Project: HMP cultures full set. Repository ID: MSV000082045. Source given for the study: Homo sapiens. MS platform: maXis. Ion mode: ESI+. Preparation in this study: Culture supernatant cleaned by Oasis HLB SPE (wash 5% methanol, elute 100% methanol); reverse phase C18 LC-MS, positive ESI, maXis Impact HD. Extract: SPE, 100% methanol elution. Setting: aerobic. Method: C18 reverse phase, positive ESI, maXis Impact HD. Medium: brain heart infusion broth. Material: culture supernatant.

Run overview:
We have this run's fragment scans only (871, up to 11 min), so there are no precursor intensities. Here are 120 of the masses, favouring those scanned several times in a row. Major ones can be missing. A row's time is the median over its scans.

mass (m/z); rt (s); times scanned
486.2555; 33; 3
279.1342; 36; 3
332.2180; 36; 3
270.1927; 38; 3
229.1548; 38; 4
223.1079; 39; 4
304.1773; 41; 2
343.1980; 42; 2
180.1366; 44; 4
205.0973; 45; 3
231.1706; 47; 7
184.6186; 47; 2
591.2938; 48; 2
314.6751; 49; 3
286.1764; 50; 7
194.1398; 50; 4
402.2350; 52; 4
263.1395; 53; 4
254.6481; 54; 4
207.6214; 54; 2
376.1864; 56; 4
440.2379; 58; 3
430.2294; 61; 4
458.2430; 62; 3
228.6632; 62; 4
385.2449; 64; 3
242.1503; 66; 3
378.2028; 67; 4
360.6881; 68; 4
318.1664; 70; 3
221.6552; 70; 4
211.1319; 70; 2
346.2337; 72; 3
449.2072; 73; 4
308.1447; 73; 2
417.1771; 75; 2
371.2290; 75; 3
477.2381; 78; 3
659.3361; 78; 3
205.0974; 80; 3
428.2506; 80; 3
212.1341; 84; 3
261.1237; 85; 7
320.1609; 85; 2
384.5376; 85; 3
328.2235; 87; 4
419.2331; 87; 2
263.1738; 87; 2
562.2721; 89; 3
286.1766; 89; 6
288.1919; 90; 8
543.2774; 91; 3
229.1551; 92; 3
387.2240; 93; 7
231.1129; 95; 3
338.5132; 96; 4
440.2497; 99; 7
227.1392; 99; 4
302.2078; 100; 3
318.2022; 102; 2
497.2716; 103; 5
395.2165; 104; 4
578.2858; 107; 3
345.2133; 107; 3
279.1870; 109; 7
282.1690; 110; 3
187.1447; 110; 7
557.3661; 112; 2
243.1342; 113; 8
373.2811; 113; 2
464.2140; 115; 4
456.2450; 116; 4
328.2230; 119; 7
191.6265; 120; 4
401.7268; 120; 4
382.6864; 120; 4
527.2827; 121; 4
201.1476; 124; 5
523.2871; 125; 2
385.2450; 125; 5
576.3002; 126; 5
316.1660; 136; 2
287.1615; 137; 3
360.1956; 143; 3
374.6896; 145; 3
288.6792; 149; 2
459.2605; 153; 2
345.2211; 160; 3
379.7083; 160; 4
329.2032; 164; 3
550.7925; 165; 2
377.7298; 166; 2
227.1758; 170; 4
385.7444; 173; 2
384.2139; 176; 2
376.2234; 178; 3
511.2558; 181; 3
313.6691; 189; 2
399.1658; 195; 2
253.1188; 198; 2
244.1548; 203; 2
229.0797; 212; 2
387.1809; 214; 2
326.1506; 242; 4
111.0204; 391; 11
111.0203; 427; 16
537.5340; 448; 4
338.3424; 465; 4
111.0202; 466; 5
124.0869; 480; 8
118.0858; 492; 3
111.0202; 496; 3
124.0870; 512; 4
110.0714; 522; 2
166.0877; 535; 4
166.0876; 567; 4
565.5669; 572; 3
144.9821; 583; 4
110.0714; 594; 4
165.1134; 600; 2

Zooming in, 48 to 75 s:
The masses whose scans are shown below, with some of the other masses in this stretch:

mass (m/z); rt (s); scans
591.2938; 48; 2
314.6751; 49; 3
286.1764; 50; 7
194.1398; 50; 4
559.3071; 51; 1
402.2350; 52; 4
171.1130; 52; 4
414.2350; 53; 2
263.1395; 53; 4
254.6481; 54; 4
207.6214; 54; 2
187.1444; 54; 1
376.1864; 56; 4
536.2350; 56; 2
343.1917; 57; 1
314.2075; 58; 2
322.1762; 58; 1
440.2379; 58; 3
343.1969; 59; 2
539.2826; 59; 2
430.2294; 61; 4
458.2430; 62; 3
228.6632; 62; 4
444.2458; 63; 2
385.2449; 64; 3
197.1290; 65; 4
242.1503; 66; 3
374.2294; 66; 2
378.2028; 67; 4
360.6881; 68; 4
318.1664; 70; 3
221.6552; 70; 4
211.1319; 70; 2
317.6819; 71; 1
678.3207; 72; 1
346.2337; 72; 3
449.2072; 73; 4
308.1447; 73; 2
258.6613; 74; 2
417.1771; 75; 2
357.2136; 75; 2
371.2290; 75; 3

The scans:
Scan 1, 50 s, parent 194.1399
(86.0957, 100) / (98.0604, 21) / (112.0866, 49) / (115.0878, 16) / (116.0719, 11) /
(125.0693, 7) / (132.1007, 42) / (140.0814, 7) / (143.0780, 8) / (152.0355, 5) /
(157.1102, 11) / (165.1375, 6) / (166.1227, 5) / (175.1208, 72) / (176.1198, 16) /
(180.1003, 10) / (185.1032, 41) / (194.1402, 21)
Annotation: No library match. No formula scored well. Small ions: 86.0957 C5H12N+. Possible markers: 86.0957 (leucine or isoleucine immonium).

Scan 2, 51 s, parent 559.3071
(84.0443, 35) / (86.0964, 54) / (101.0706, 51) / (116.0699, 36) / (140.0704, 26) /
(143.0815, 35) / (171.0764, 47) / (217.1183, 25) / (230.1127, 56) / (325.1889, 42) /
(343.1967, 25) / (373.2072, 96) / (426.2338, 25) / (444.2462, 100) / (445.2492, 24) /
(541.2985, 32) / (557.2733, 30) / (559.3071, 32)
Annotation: Ion C24H43N6O9+, likely [M+H]+ of C24H42N6O9; structure open.
Peak formulas, by exact mass: m/z 84.0443 C4H6NO+; m/z 86.0964 C5H12N+; m/z 101.0706 C4H9N2O+; m/z 116.0699 C5H10NO2+; m/z 140.0704 C7H10NO2+; m/z 143.0815 C6H11N2O2+; m/z 171.0764 C7H11N2O3+; m/z 230.1127 C9H16N3O4+; m/z 325.1889 C17H27NO5+•; m/z 373.2072 C16H29N4O6+ loss of C8H14N2O3; m/z 426.2338 C19H32N5O6+ loss of C5H11NO3; m/z 444.2462 C19H34N5O7+ loss of C5H9NO2; m/z 541.2985 C24H41N6O8+ loss of H2O; m/z 559.3071 C24H43N6O9+ (precursor)

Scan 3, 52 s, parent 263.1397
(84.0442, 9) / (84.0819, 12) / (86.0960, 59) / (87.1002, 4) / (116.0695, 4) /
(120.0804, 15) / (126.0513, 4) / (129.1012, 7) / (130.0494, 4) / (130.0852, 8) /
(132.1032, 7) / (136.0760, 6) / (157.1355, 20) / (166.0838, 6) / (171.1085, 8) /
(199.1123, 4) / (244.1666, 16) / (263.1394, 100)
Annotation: Ion C14H19N2O3+, likely [M+H]+ of C14H18N2O3; structure open. A better scan would help confirm this.
Peak formulas, by exact mass: m/z 84.0442 C4H6NO+ loss of C10H13NO2; m/z 86.0960 C5H12N+ loss of C9H7NO3; m/z 116.0695 C5H10NO2+ loss of C9H9NO; m/z 129.1012 C6H13N2O+ loss of C8H6O2; m/z 130.0494 C5H8NO3+ loss of C9H11N; m/z 130.0852 C6H12NO2+ loss of C8H7NO; m/z 136.0760 C8H10NO+ loss of C6H9NO2; m/z 263.1394 C14H19N2O3+ (precursor)

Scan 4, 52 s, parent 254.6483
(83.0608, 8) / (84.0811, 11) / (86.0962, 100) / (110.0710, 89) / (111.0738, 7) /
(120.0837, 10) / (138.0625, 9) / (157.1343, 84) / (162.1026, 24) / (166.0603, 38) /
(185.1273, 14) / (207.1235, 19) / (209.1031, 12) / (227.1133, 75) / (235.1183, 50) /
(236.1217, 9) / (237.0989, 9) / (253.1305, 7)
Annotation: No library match. No formula scored well.

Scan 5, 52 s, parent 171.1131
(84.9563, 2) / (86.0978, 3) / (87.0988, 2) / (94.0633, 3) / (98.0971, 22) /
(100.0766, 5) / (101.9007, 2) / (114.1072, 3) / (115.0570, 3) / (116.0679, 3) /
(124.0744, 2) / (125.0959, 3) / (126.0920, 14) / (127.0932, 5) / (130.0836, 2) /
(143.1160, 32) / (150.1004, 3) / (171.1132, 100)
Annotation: Ion C8H15N2O2+, likely [M+H]+ of C8H14N2O2; structure open. Class: Carboxylic acids and derivatives. A better scan would help confirm this.
Ranked candidates for C8H14N2O2 [M+H]+: CCC(C)C1NC(=O)CNC1=O: 21%; 3-(2-methylpropyl)piperazine-2,5-dione, CC(C)CC1NC(=O)CNC1=O: 16%; 3,3-diethylpiperazine-2,5-dione, CCC1(CC)NC(=O)CNC1=O: 7%; 3-butylpiperazine-2,5-dione, CCCCC1NC(=O)CNC1=O: 4%; other: 52%
Peak formulas, by exact mass: m/z 98.0971 C6H12N+ loss of C2H3NO2; m/z 100.0766 C5H10NO+ loss of C3H5NO; m/z 124.0744 C7H10NO+ loss of CH5NO; m/z 126.0920 C7H12NO+ loss of CH3NO; m/z 171.1132 C8H15N2O2+ (precursor)

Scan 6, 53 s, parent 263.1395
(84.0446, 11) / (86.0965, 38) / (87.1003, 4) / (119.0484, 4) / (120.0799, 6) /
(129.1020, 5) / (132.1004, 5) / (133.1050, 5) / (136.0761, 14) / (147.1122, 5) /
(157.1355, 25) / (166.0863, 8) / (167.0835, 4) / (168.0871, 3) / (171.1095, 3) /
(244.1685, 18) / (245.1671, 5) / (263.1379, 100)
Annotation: Ion C14H19N2O3+, likely [M+H]+ of C14H18N2O3; structure open. A better scan would help confirm this.
Peak formulas, by exact mass: m/z 84.0446 C4H6NO+ loss of C10H13NO2; m/z 86.0965 C5H12N+ loss of C9H7NO3; m/z 119.0484 C8H7O+ loss of C6H12N2O2; m/z 129.1020 C6H13N2O+ loss of C8H6O2; m/z 132.1004 C6H14NO2+ loss of C8H5NO; m/z 136.0761 C8H10NO+ loss of C6H9NO2; m/z 147.1122 C6H15N2O2+ loss of C8H4O; m/z 166.0863 C9H12NO2+ loss of C5H7NO; m/z 263.1379 C14H19N2O3+ (precursor)

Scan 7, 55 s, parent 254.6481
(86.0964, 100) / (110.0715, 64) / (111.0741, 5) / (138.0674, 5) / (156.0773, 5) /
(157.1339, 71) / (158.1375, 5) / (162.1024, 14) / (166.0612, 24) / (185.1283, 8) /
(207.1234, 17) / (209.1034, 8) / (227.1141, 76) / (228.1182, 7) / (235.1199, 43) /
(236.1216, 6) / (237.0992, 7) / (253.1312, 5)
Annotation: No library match. No formula scored well.

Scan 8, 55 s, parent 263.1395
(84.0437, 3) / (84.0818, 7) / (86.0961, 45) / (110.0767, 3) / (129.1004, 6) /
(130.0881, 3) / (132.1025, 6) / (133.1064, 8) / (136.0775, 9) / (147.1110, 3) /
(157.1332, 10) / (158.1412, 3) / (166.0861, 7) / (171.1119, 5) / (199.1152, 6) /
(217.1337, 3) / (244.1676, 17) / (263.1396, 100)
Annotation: Ion C14H19N2O3+, likely [M+H]+ of C14H18N2O3; structure open. A better scan would help confirm this.
Peak formulas, by exact mass: m/z 84.0437 C4H6NO+ loss of C10H13NO2; m/z 84.0818 C5H10N+ loss of C9H9NO3; m/z 86.0961 C5H12N+ loss of C9H7NO3; m/z 132.1025 C6H14NO2+ loss of C8H5NO; m/z 166.0861 C9H12NO2+ loss of C5H7NO; m/z 171.1119 C8H15N2O2+ loss of C6H4O; m/z 217.1337 C13H17N2O+ loss of CH2O2

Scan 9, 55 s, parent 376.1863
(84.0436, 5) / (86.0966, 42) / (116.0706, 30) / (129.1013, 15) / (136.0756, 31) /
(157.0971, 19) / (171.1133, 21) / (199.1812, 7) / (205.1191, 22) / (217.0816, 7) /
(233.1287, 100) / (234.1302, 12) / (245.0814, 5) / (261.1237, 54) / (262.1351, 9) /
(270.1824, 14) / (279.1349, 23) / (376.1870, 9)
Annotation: Tentatively Pro-Tyr-Pro, O=C(NC(Cc1ccc(O)cc1)C(=O)N1CCCC1C(=O)O)C1CCCN1 or a related isomer (C19H25N3O5, [M+H]+).
Ranked candidates for C19H25N3O5 [M+H]+: Pro-Tyr-Pro, O=C(NC(Cc1ccc(O)cc1)C(=O)N1CCCC1C(=O)O)C1CCCN1: 17%; other: 83%
Peak formulas, by exact mass: m/z 84.0436 C4H6NO+; m/z 86.0966 C5H12N+; m/z 116.0706 C5H10NO2+; m/z 129.1013 C6H13N2O+; m/z 136.0756 C8H10NO+; m/z 157.0971 C7H13N2O2+; m/z 171.1133 C8H15N2O2+; m/z 205.1191 C8H17N2O4+ loss of C11H9NO; m/z 217.0816 C8H13N2O5+ loss of C11H13N; m/z 233.1287 C13H17N2O2+ loss of C6H9NO3; m/z 245.0814 C14H13O4+ loss of C5H13N3O; m/z 261.1237 C14H17N2O3+ loss of C5H9NO2; m/z 262.1351 C17H16N3+; m/z 279.1349 C14H19N2O4+ loss of C5H7NO; m/z 376.1870 C19H26N3O5+ (precursor)

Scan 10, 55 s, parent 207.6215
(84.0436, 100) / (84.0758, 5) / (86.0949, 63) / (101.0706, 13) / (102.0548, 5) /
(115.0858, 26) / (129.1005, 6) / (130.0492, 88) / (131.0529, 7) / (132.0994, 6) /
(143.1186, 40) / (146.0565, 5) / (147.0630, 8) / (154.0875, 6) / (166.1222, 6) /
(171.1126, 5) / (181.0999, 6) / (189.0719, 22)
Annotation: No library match. No formula scored well.

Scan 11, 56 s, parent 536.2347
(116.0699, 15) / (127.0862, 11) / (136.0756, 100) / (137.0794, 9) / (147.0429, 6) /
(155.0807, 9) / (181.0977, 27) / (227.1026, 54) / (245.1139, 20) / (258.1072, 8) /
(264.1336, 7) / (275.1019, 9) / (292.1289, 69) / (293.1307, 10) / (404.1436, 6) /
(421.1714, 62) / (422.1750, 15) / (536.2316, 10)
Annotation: Ion C24H34N5O9+, likely [M+H]+ of C24H33N5O9; structure open.
Ranked candidates for C24H33N5O9 [M+H]+: NC(=O)CCC(NC(=O)C(N)Cc1ccc(O)cc1)C(=O)NC(CCC(=O)O)C(=O)N1CCCC1C(=O)O (in silico): 23%; other: 77%
Peak formulas, by exact mass: m/z 116.0699 C5H10NO2+; m/z 127.0862 C6H11N2O+; m/z 136.0756 C8H10NO+; m/z 147.0429 C9H7O2+; m/z 155.0807 C7H11N2O2+; m/z 181.0977 C9H13N2O2+; m/z 227.1026 C10H15N2O4+; m/z 245.1139 C10H17N2O5+; m/z 258.1072 C10H16N3O5+; m/z 264.1336 C13H18N3O3+; m/z 275.1019 C14H15N2O4+; m/z 292.1289 C14H18N3O4+; m/z 404.1436 C19H22N3O7+ loss of C5H12N2O2; m/z 421.1714 C19H25N4O7+ loss of C5H9NO2; m/z 536.2316 C24H34N5O9+ (precursor)

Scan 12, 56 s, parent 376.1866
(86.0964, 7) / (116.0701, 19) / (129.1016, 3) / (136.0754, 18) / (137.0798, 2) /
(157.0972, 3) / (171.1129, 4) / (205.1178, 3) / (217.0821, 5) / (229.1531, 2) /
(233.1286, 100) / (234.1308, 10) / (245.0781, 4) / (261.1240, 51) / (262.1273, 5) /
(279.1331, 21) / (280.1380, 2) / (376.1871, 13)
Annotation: Likely Pro-Tyr-Pro, O=C(NC(Cc1ccc(O)cc1)C(=O)N1CCCC1C(=O)O)C1CCCN1 or a close isomer (C19H25N3O5, [M+H]+).
Peak formulas, by exact mass: m/z 86.0964 C5H12N+; m/z 116.0701 C5H10NO2+; m/z 136.0754 C8H10NO+; m/z 171.1129 C8H15N2O2+; m/z 217.0821 C8H13N2O5+ loss of C11H13N; m/z 233.1286 C13H17N2O2+ loss of C6H9NO3; m/z 261.1240 C14H17N2O3+ loss of C5H9NO2; m/z 279.1331 C14H19N2O4+ loss of C5H7NO; m/z 376.1871 C19H26N3O5+ (precursor)

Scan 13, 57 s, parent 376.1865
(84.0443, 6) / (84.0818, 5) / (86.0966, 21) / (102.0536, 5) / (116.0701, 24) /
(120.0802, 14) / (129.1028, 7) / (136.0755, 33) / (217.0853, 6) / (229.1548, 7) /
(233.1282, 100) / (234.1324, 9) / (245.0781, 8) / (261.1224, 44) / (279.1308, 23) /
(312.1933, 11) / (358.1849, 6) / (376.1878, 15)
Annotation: Likely Pro-Tyr-Pro, O=C(NC(Cc1ccc(O)cc1)C(=O)N1CCCC1C(=O)O)C1CCCN1 or a close isomer (C19H25N3O5, [M+H]+).
Peak formulas, by exact mass: m/z 84.0443 C4H6NO+; m/z 86.0966 C5H12N+; m/z 102.0536 C4H8NO2+; m/z 116.0701 C5H10NO2+; m/z 129.1028 C6H13N2O+; m/z 136.0755 C8H10NO+; m/z 217.0853 C13H13O3+ loss of C6H13N3O2; m/z 229.1548 C11H21N2O3+ loss of C8H5NO2; m/z 233.1282 C13H17N2O2+ loss of C6H9NO3; m/z 261.1224 C14H17N2O3+ loss of C5H9NO2; m/z 376.1878 C19H26N3O5+ (precursor)

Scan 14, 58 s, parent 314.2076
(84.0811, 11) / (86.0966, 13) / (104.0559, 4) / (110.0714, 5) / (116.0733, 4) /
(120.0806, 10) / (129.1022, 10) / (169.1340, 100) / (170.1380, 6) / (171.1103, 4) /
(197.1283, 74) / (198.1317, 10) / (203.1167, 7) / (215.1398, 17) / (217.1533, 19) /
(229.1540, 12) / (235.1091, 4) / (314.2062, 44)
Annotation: Likely Pro-Val-Val, CC(C)C(NC(=O)C(NC(=O)C1CCCN1)C(C)C)C(=O)O or a close isomer (C15H27N3O4, [M+H]+). Class: Polypeptides.
Peak formulas, by exact mass: m/z 84.0811 C5H10N+; m/z 86.0966 C5H12N+; m/z 110.0714 C5H8N3+; m/z 129.1022 C6H13N2O+ loss of C9H15NO3; m/z 169.1340 C9H17N2O+ loss of C6H11NO3; m/z 197.1283 C10H17N2O2+ loss of C5H11NO2; m/z 203.1167 C12H15N2O+; m/z 215.1398 C10H19N2O3+ loss of C5H9NO; m/z 217.1533 C10H21N2O3+ loss of C5H7NO; m/z 229.1540 C11H21N2O3+ loss of C4H7NO; m/z 314.2062 C15H28N3O4+ (precursor)

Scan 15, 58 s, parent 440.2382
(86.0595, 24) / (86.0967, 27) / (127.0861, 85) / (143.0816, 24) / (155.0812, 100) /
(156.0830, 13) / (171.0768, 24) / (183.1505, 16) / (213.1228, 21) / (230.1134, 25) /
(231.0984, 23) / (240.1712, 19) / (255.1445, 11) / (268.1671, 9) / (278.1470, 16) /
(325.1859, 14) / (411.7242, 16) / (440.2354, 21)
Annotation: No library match. Ranked ion formulas (unconfirmed): C21H34N3O7+ 0.11. Small ions: 86.0967 C5H12N+, 86.0595 C4H8NO+. Possible markers: 86.0967 (leucine or isoleucine immonium).

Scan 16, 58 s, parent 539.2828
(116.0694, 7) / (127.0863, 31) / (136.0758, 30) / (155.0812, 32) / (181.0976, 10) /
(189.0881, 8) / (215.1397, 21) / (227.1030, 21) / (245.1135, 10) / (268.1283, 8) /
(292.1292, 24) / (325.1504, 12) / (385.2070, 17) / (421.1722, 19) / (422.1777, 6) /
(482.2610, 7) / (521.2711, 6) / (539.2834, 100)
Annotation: Ion C24H39N6O8+, likely [M+H]+ of C24H38N6O8; structure open. Class: Polypeptides. A better scan would help confirm this.
Ranked candidates for C24H38N6O8 [M+H]+: CC(C)C(NC(=O)C1CCCN1C(=O)CNC(=O)C1CC(O)CN1C(=O)C1CCCN1C(=O)CN)C(=O)O (in silico): 19%; other: 81%
Peak formulas, by exact mass: m/z 116.0694 C5H10NO2+; m/z 127.0863 C6H11N2O+; m/z 136.0758 C8H10NO+; m/z 155.0812 C7H11N2O2+; m/z 181.0976 C9H13N2O2+; m/z 189.0881 C8H9N6+; m/z 215.1397 C10H19N2O3+; m/z 268.1283 C12H18N3O4+; m/z 292.1292 C14H18N3O4+; m/z 325.1504 C14H21N4O5+; m/z 385.2070 C17H29N4O6+ loss of C7H10N2O2; m/z 421.1722 C19H25N4O7+ loss of C5H14N2O; m/z 482.2610 C22H36N5O7+ loss of C2H3NO; m/z 521.2711 C24H37N6O7+ loss of H2O; m/z 539.2834 C24H39N6O8+ (precursor)

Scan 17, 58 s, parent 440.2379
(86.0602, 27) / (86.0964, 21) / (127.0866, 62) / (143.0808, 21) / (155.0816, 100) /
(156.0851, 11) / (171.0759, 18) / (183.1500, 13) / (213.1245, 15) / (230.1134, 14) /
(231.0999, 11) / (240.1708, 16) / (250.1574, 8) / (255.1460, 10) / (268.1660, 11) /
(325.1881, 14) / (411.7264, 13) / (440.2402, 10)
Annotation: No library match. No formula scored well. Small ions: 86.0964 C5H12N+, 86.0602 C4H8NO+. Possible markers: 86.0964 (leucine or isoleucine immonium).

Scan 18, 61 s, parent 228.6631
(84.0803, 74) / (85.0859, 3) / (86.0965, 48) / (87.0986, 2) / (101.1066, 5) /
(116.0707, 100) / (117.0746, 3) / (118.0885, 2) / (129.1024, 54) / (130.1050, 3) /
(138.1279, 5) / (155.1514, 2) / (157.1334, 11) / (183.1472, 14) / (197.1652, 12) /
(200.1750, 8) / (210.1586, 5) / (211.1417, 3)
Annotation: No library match. No formula scored well.

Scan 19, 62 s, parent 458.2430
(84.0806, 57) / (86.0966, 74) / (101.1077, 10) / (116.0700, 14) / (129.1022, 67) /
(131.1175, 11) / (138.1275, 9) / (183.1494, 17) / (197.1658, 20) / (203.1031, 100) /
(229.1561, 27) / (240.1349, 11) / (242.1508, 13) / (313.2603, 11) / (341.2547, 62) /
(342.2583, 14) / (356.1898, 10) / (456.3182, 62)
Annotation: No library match. No formula scored well. Small ions: 138.1275 C9H16N+, 116.0700 C5H10NO2+, 101.1077 C5H13N2+, 86.0966 C5H12N+, 84.0806 C5H10N+. Possible markers: 86.0966 (leucine or isoleucine immonium), 84.0806 (lysine or pipecolate immonium).

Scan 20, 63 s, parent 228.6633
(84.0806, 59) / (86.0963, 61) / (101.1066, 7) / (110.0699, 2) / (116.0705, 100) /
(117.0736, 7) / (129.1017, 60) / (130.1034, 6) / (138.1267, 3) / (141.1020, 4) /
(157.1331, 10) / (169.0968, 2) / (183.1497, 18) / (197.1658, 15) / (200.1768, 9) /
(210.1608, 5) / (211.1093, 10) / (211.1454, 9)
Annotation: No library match. No formula scored well.

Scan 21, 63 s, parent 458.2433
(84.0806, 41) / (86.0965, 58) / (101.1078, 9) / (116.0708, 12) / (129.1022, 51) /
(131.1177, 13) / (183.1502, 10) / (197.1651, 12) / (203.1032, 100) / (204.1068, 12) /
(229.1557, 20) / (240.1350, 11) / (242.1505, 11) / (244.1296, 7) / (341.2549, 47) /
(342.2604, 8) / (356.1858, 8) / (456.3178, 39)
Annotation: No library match. No formula scored well. Small ions: 116.0708 C5H10NO2+, 101.1078 C5H13N2+, 86.0965 C5H12N+, 84.0806 C5H10N+. Possible markers: 86.0965 (leucine or isoleucine immonium), 84.0806 (lysine or pipecolate immonium).

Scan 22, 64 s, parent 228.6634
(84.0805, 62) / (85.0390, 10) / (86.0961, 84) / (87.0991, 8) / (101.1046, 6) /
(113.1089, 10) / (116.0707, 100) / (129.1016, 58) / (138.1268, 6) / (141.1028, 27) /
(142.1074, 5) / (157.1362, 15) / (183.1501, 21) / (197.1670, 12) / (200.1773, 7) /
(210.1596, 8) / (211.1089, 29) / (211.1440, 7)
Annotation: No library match. No formula scored well.

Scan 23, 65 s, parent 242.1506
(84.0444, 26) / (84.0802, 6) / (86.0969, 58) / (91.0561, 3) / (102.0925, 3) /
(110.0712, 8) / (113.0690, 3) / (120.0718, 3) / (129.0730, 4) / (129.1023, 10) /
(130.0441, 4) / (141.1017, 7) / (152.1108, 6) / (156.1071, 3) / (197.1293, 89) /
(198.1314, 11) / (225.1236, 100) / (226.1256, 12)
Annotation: Tentatively CC(C)CC1NC(=O)C(CCC(N)=O)NC1=O or a related isomer (C11H19N3O3, [M+H]+). Class: Carboxylic acids and derivatives.
Peak formulas, by exact mass: m/z 84.0444 C4H6NO+ loss of C7H14N2O2; m/z 84.0802 C5H10N+ loss of C6H10N2O3; m/z 86.0969 C5H12N+ loss of C6H8N2O3; m/z 110.0712 C5H8N3+ loss of C6H12O3; m/z 129.1023 C6H13N2O+ loss of C5H7NO2; m/z 141.1017 C7H13N2O+ loss of C4H7NO2; m/z 197.1293 C10H17N2O2+ loss of CH3NO; m/z 225.1236 C11H17N2O3+ loss of NH3

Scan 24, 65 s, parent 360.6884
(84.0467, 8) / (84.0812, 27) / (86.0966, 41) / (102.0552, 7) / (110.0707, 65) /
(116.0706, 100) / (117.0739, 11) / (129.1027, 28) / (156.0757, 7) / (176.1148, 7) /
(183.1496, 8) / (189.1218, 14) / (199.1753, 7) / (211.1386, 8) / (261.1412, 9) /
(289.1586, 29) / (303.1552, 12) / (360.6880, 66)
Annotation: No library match. No formula scored well. Small ions: 129.1027 C6H13N2O+, 116.0706 C5H10NO2+, 102.0552 C4H8NO2+, 86.0966 C5H12N+, 84.0812 C5H10N+. Possible markers: 86.0966 (leucine or isoleucine immonium), 84.0812 (lysine or pipecolate immonium).

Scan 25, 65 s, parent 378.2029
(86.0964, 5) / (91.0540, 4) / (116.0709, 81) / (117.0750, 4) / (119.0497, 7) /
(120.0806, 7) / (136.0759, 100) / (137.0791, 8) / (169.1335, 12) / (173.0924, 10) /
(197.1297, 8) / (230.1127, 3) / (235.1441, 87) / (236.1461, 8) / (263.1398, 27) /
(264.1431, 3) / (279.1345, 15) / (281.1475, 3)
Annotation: Ion C19H28N3O5+, likely [M+H]+ of C19H27N3O5; structure open. Class: Carboxylic acids and derivatives.
Ranked candidates for C19H27N3O5 [M+H]+: Val-Tyr-Pro, CC(C)C(N)C(=O)NC(Cc1ccc(O)cc1)C(=O)N1CCCC1C(=O)O: 27%; Tyr-Val-Pro, CC(C)C(NC(=O)C(N)Cc1ccc(O)cc1)C(=O)N1CCCC1C(=O)O: 20%; other: 53%
Peak formulas, by exact mass: m/z 86.0964 C5H12N+; m/z 91.0540 C7H7+; m/z 116.0709 C5H10NO2+; m/z 119.0497 C8H7O+; m/z 136.0759 C8H10NO+; m/z 169.1335 C9H17N2O+; m/z 173.0924 C7H13N2O3+; m/z 235.1441 C13H19N2O2+ loss of C6H9NO3; m/z 263.1398 C14H19N2O3+ loss of C5H9NO2; m/z 279.1345 C14H19N2O4+ loss of C5H9NO

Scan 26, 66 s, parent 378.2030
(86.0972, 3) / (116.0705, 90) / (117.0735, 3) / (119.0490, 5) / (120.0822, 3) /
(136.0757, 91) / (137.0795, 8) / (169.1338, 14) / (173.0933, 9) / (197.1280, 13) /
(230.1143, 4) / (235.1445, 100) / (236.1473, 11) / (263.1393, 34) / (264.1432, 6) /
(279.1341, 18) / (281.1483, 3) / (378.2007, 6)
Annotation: Tentatively Tyr-Val-Pro, CC(C)C(NC(=O)C(N)Cc1ccc(O)cc1)C(=O)N1CCCC1C(=O)O or a related isomer (C19H27N3O5, [M+H]+). Class: Carboxylic acids and derivatives.
Peak formulas, by exact mass: m/z 116.0705 C5H10NO2+; m/z 119.0490 C8H7O+; m/z 136.0757 C8H10NO+; m/z 169.1338 C9H17N2O+; m/z 197.1280 C10H17N2O2+ loss of C9H11NO3; m/z 235.1445 C13H19N2O2+ loss of C6H9NO3; m/z 263.1393 C14H19N2O3+ loss of C5H9NO2; m/z 279.1341 C14H19N2O4+ loss of C5H9NO; m/z 378.2007 C19H28N3O5+ (precursor)

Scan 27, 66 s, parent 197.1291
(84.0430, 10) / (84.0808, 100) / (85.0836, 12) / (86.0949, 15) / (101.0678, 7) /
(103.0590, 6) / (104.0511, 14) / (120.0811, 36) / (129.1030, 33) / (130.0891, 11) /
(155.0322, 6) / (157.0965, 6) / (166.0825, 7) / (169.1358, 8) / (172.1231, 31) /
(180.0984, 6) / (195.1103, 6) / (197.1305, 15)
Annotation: Tentative composition C10H17N2O2+. Possibly formed in the source.
Peak formulas, by exact mass: m/z 84.0430 C4H6NO+ loss of C6H11NO; m/z 84.0808 C5H10N+ loss of C5H7NO2; m/z 129.1030 C6H13N2O+ loss of C4H4O; m/z 157.0965 C7H13N2O2+ loss of C3H4

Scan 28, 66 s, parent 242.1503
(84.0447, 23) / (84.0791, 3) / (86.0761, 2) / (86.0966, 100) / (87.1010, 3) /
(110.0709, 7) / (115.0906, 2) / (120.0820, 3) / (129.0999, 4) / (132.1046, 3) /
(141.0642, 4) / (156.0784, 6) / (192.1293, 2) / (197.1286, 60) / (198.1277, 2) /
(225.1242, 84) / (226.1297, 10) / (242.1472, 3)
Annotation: Tentatively CC(C)CC1NC(=O)C(CCC(N)=O)NC1=O or a related isomer (C11H19N3O3, [M+H]+). Class: Carboxylic acids and derivatives.
Peak formulas, by exact mass: m/z 84.0447 C4H6NO+ loss of C7H14N2O2; m/z 86.0966 C5H12N+ loss of C6H8N2O3; m/z 110.0709 C5H8N3+ loss of C6H12O3; m/z 197.1286 C10H17N2O2+ loss of CH3NO; m/z 225.1242 C11H17N2O3+ loss of NH3; m/z 242.1472 C11H20N3O3+ (precursor)

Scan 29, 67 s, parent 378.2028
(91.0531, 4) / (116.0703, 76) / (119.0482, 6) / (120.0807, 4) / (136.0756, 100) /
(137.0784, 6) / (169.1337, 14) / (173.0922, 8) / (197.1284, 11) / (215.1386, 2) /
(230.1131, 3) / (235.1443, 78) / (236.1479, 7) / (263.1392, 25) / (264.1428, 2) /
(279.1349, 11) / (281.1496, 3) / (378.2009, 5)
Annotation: Ion C19H28N3O5+, likely [M+H]+ of C19H27N3O5; structure open. Class: Carboxylic acids and derivatives.
Ranked candidates for C19H27N3O5 [M+H]+: Val-Tyr-Pro, CC(C)C(N)C(=O)NC(Cc1ccc(O)cc1)C(=O)N1CCCC1C(=O)O: 27%; Tyr-Val-Pro, CC(C)C(NC(=O)C(N)Cc1ccc(O)cc1)C(=O)N1CCCC1C(=O)O: 20%; other: 53%
Peak formulas, by exact mass: m/z 91.0531 C7H7+; m/z 116.0703 C5H10NO2+; m/z 119.0482 C8H7O+; m/z 136.0756 C8H10NO+; m/z 169.1337 C9H17N2O+; m/z 173.0922 C7H13N2O3+; m/z 197.1284 C10H17N2O2+ loss of C9H11NO3; m/z 235.1443 C13H19N2O2+ loss of C6H9NO3; m/z 263.1392 C14H19N2O3+ loss of C5H9NO2; m/z 279.1349 C14H19N2O4+ loss of C5H9NO; m/z 378.2009 C19H28N3O5+ (precursor)

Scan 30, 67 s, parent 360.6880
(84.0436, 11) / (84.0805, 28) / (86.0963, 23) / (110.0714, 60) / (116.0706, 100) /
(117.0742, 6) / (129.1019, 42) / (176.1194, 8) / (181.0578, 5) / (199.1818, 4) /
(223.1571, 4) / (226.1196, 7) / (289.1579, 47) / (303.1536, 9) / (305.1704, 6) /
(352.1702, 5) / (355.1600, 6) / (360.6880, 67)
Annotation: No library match. No formula scored well. Small ions: 116.0706 C5H10NO2+, 86.0963 C5H12N+, 84.0805 C5H10N+, 84.0436 C4H6NO+. Possible markers: 86.0963 (leucine or isoleucine immonium), 84.0805 (lysine or pipecolate immonium).

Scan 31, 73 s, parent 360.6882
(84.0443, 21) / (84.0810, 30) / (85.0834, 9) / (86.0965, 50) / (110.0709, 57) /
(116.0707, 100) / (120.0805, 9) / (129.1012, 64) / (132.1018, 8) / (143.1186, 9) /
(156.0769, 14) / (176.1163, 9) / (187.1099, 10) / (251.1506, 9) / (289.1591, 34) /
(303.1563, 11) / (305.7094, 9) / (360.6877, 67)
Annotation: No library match. No formula scored well. Small ions: 143.1186 C7H15N2O+, 116.0707 C5H10NO2+, 86.0965 C5H12N+, 84.0810 C5H10N+, 84.0443 C4H6NO+. Possible markers: 86.0965 (leucine or isoleucine immonium), 84.0810 (lysine or pipecolate immonium), 84.0443 (glutamate or glutamine fragment).

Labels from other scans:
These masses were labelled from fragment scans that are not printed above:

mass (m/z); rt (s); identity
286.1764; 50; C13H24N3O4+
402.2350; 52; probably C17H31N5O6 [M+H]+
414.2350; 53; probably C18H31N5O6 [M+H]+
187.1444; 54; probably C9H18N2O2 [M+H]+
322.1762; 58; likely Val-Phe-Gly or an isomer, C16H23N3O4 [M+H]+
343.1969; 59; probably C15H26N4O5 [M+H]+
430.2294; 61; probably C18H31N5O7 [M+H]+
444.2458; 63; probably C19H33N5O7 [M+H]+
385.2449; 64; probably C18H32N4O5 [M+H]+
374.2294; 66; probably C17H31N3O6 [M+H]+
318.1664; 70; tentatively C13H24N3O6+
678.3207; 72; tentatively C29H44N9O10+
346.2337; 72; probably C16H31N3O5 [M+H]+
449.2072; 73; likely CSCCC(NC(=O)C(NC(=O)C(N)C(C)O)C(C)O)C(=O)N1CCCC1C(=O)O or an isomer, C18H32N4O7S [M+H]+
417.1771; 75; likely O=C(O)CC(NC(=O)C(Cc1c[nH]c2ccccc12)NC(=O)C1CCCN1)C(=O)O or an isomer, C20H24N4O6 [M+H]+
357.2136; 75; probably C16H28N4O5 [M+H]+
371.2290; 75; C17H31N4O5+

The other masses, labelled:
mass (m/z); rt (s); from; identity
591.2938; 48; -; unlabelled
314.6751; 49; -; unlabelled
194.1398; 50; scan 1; unlabelled
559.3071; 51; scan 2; probably C24H42N6O9 [M+H]+
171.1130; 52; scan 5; probably C8H14N2O2 [M+H]+
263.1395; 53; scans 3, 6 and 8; probably C14H18N2O3 [M+H]+
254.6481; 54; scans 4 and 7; unlabelled
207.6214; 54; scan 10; unlabelled
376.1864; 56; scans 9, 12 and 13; likely Pro-Tyr-Pro or an isomer, C19H25N3O5 [M+H]+
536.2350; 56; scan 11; probably C24H33N5O9 [M+H]+
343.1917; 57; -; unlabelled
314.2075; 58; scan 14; likely Pro-Val-Val or an isomer, C15H27N3O4 [M+H]+
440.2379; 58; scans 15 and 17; unlabelled
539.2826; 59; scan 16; probably C24H38N6O8 [M+H]+
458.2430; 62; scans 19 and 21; unlabelled
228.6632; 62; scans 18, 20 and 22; unlabelled
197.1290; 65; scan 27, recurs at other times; tentatively C10H17N2O2+ (perhaps background, or a peak's tail)
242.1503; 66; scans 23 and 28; tentatively CC(C)CC1NC(=O)C(CCC(N)=O)NC1=O or an isomer, C11H19N3O3 [M+H]+
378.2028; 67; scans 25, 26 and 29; tentatively Tyr-Val-Pro or an isomer, C19H27N3O5 [M+H]+
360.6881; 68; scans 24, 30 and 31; unlabelled
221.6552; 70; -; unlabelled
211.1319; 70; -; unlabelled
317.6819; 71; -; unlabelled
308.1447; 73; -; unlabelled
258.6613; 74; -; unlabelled